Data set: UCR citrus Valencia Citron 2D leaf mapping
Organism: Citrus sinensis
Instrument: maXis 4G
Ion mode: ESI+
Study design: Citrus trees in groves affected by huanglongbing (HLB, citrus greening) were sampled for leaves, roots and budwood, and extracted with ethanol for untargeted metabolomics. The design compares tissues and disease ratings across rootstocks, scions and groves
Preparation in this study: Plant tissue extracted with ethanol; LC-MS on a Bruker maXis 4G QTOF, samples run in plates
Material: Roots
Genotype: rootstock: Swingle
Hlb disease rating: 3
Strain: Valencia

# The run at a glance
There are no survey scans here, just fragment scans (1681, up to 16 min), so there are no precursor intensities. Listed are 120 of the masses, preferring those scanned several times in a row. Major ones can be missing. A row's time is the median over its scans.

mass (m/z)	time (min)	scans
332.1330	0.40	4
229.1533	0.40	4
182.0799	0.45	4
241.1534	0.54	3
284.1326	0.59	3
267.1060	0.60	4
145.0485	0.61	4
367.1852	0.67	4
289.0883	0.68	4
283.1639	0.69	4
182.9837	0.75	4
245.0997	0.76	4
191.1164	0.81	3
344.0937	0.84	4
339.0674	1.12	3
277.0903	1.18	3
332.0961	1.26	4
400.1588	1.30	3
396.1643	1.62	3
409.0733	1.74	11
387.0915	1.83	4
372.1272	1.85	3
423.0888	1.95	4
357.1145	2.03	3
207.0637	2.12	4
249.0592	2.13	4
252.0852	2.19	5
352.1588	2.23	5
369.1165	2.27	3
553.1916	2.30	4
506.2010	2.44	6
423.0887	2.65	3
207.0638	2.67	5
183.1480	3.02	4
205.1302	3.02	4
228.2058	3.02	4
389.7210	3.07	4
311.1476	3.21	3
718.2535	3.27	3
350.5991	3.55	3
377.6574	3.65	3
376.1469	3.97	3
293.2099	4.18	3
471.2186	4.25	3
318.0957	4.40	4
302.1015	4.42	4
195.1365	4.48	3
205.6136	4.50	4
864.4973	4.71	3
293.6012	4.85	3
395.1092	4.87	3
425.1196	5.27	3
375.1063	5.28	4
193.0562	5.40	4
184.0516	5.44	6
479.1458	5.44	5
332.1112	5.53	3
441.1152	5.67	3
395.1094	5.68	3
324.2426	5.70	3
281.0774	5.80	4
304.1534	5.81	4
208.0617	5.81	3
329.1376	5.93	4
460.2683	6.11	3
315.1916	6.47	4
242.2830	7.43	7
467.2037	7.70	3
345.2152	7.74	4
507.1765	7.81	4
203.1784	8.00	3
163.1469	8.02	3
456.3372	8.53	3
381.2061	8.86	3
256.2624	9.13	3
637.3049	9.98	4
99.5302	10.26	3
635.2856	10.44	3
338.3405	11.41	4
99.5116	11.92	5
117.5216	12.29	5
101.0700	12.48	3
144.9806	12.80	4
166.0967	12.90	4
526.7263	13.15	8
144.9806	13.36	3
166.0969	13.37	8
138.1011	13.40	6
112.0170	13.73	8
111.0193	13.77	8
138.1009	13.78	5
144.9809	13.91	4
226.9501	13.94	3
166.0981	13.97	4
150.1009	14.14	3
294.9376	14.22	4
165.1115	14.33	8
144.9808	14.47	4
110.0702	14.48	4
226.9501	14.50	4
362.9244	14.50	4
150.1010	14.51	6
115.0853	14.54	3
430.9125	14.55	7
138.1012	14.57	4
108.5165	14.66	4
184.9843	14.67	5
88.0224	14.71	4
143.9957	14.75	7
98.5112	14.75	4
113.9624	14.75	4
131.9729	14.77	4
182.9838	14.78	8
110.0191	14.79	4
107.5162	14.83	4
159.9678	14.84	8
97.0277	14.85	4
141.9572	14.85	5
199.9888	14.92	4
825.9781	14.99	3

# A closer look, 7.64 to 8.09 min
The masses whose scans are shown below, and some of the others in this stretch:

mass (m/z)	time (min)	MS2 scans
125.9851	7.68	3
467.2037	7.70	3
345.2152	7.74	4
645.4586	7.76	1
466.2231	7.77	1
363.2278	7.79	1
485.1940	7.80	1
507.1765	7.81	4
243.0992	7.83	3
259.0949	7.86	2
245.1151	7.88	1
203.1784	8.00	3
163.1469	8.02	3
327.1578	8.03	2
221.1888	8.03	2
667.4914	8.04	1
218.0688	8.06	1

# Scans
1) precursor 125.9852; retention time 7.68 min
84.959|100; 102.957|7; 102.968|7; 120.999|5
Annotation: Probably not a sample metabolite as such: calcium adduct ion, CaC3H4NO2+. A better scan would help confirm this.

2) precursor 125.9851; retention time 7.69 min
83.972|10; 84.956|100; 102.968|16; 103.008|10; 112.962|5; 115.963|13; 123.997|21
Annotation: Probably not a sample metabolite as such: calcium adduct ion, CaC3H4NO2+.

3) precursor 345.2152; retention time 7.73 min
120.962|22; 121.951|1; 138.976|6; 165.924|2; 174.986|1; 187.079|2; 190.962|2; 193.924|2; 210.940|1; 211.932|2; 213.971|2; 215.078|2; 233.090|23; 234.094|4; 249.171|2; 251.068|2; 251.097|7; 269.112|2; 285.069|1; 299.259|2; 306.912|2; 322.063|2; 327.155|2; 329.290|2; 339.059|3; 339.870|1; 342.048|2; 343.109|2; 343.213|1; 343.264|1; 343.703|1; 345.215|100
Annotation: Tentatively Bis(2-ethylhexyl) phosphate, CCCCC(CC)COP(=O)(O)OCC(CC)CCCC (C16H35O4P, [M+Na]+).

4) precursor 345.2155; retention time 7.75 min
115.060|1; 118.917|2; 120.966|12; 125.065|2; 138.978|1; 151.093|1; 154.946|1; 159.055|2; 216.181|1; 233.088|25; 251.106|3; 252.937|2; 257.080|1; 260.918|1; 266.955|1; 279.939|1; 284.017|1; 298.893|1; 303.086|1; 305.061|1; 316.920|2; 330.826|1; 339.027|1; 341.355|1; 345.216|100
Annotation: Likely Bis(2-ethylhexyl) phosphate, CCCCC(CC)COP(=O)(O)OCC(CC)CCCC (C16H35O4P, [M+Na]+). Class: Organic phosphoric acids and derivatives.
Peaks:
- 345.216 C16H35NaO4P+ (precursor)
- 233.088 C8H19NaO4P+
Chance of each structure for C16H35O4P [M+Na]+:
- 85% Bis(2-ethylhexyl) phosphate, CCCCC(CC)COP(=O)(O)OCC(CC)CCCC
- 15% not listed

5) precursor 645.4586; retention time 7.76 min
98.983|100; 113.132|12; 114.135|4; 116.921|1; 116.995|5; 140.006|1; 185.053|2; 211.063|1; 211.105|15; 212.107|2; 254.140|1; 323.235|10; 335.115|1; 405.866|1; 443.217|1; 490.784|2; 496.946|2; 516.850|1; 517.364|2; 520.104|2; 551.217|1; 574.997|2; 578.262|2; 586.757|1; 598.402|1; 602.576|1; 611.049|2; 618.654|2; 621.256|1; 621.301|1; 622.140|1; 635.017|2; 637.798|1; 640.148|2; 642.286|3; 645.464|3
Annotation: Ion formula C32H71O8P2+; adduct and structure open.
Peaks:
- 645.464 C32H71O8P2+ (precursor)
- 113.132 C8H17+
- 98.983 H4O4P+
Chance of each structure for C16H35O4P [2M+H]+:
- 25% Bis(2-ethylhexyl) phosphate, CCCCC(CC)COP(=O)(O)OCC(CC)CCCC
- 4% bis(6-methylheptyl) hydrogen phosphate, CC(C)CCCCCOP(=O)(O)OCCCCCC(C)C
- 71% not listed

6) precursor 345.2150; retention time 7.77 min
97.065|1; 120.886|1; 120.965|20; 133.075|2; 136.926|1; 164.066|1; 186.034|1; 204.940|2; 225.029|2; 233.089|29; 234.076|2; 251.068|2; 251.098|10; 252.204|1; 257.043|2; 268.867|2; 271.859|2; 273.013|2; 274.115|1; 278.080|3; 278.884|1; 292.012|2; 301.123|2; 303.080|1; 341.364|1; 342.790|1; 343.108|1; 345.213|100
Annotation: Likely Bis(2-ethylhexyl) phosphate, CCCCC(CC)COP(=O)(O)OCC(CC)CCCC (C16H35O4P, [M+Na]+).

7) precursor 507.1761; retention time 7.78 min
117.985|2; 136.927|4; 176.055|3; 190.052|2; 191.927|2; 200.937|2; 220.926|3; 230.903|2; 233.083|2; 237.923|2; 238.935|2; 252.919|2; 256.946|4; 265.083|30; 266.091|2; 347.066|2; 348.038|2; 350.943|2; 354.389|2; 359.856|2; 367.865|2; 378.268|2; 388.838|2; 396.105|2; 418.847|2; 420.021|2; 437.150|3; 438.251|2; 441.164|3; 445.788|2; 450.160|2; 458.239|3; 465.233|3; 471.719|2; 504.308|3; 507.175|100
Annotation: Tentative composition C30H28NaO6+. A better scan would help confirm this.
Peaks:
- 507.175 C30H28NaO6+ (precursor)
- 347.066 C22H12NaO3+

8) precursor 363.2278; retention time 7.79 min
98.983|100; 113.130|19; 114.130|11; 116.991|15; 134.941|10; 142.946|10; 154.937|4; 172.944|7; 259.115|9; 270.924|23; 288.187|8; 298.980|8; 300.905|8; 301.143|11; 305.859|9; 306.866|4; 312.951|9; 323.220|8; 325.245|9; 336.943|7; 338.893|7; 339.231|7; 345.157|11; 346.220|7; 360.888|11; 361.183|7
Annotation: Tentative composition C16H37NaO5P+. Another ion of the same compound would help confirm this.

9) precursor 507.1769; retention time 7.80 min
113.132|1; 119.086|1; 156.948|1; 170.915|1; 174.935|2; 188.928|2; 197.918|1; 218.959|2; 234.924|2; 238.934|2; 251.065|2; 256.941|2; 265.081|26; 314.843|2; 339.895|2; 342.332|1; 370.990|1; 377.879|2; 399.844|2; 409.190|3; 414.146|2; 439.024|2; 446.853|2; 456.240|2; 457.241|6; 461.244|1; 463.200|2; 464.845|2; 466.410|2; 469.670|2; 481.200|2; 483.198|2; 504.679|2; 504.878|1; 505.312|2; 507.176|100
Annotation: Tentative composition C30H28NaO6+. A better scan would help confirm this.
Peaks:
- 507.176 C30H28NaO6+ (precursor)
- 265.081 C15H14NaO3+
- 251.065 C14H12NaO3+
- 119.086 C9H11+
- 113.132 C8H17+

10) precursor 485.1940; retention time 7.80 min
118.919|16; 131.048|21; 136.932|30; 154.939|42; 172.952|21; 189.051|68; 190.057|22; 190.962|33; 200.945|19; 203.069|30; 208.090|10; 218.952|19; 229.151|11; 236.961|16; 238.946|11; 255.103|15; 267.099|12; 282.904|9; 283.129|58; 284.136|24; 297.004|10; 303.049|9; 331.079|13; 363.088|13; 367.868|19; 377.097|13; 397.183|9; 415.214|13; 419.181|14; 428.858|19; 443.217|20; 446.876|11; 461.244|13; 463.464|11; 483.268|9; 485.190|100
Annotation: Ion formula C30H29O6+; adduct and structure open. A better scan would help confirm this. Some main peaks are unassigned, so the spectrum may be mixed.

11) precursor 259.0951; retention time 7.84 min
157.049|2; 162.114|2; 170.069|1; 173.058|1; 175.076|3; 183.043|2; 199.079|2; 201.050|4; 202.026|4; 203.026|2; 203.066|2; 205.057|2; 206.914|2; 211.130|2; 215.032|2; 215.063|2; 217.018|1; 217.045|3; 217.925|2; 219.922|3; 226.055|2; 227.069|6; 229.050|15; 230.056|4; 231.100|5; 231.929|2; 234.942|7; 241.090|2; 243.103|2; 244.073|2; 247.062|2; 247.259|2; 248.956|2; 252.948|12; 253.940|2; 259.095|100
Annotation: Ion formula C15H15O4+; adduct and structure open. A better scan would help confirm this.

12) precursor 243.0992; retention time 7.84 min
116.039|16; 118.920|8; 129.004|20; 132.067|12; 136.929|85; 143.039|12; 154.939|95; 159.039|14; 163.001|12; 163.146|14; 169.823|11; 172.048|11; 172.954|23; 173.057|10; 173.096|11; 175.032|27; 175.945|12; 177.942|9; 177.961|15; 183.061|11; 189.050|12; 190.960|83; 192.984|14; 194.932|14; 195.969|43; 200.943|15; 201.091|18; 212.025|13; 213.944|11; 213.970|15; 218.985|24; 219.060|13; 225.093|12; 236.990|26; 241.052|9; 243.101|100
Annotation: Ion formula C15H15O3+; adduct and structure open. A better scan would help confirm this. Some main peaks are unassigned, so the spectrum may be mixed.

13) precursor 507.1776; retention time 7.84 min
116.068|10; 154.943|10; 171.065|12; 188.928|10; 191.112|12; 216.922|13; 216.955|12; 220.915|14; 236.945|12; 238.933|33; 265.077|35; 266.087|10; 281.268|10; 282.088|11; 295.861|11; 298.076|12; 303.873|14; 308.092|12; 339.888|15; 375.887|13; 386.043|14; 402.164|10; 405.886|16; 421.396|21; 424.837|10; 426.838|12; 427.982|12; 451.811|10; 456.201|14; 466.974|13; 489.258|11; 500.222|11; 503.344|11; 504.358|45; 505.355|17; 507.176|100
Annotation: Tentative composition C30H28NaO6+. A better scan would help confirm this. Some main peaks are unassigned, so the spectrum may be mixed.

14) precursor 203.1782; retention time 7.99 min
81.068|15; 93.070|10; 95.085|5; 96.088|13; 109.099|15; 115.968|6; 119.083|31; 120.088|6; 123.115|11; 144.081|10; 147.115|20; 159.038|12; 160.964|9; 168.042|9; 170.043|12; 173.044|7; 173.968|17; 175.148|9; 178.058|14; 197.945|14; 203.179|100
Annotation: Tentative composition C15H23+.

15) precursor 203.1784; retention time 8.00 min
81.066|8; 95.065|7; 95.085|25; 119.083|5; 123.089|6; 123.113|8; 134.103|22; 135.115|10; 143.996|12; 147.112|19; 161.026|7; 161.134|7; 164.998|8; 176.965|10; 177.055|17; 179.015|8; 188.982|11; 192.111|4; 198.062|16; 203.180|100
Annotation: Ion formula C15H23+; adduct and structure open. A better scan would help confirm this.

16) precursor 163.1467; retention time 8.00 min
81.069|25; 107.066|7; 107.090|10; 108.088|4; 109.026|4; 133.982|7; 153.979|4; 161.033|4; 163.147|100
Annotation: Ion formula C12H19+; adduct and structure open. A better scan would help confirm this.

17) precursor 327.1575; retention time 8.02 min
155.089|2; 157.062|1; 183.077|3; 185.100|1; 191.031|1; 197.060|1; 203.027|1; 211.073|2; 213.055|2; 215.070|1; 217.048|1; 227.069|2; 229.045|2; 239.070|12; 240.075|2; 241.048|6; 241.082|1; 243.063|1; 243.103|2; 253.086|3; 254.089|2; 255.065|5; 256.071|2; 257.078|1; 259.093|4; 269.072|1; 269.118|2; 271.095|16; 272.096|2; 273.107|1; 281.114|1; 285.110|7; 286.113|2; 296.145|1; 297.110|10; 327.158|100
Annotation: Ion C20H23O4+, likely [M+H]+ of C20H22O4; structure open.
Peaks:
- 327.158 C20H23O4+ (precursor)
- 297.110 C18H17O4+
- 285.110 C17H17O4+
- 281.114 C18H17O3+
- 271.095 C16H15O4+
- 259.093 C15H15O4+
- 257.078 C15H13O4+
- 255.065 C15H11O4+
- 253.086 C16H13O3+
- 243.063 C14H11O4+
- 241.048 C14H9O4+
- 239.070 C15H11O3+
- 227.069 C14H11O3+
- 217.048 C12H9O4+
- 215.070 C13H11O3+
- 213.055 C13H9O3+
- 211.073 C14H11O2+
- 197.060 C13H9O2+
- 191.031 C10H7O4+
Chance of each structure for C20H22O4 [M+H]+:
- 17% Dentatin, C=CC(C)(C)c1c2c(c(OC)c3ccc(=O)oc13)C=CC(C)(C)O2
- 17% C=CC(C)(C)c1c(OC)c2c(c3ccc(=O)oc13)OC(C)(C)C=C2
- 66% not listed

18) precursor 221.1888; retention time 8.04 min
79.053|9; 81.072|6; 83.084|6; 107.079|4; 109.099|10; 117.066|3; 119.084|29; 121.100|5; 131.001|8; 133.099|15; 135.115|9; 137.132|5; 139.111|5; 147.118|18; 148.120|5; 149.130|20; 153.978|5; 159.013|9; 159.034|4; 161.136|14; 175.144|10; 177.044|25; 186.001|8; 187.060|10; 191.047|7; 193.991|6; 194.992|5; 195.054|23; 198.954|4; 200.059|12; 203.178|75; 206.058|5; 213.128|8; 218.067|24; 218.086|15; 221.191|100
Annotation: Ion formula C15H25O+; adduct and structure open.

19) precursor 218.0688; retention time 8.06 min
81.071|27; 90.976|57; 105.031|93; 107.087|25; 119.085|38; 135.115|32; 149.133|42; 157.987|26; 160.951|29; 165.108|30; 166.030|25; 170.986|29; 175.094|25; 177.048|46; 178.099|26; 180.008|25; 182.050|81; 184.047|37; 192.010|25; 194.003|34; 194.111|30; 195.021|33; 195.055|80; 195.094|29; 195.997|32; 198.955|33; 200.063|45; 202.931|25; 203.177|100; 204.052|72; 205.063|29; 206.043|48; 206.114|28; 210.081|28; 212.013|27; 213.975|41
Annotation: Unassigned.

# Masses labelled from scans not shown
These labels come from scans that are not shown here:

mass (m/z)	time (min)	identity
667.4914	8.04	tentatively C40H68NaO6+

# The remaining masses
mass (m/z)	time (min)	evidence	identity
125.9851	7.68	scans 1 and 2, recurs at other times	probably a calcium adduct ion (perhaps background, or a peak's tail)
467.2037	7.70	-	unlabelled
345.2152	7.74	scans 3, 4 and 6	likely Bis(2-ethylhexyl) phosphate, C16H35O4P [M+Na]+, usually a lab contaminant
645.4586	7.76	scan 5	C32H71O8P2+
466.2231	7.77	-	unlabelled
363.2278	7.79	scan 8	tentatively C16H37NaO5P+
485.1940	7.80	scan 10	probably C30H29O6+ (the spectrum may be mixed)
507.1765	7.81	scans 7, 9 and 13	tentatively C30H28NaO6+
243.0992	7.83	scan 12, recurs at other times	probably C15H15O3+ (the spectrum may be mixed) (perhaps background, or a peak's tail)
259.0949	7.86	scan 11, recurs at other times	probably C15H15O4+ (perhaps background, or a peak's tail)
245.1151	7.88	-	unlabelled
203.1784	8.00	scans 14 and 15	tentatively C15H23+
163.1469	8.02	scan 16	probably C12H19+
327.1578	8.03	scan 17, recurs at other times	probably C20H22O4 [M+H]+ (perhaps background, or a peak's tail)
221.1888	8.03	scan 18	probably C15H25O+
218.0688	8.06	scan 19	unlabelled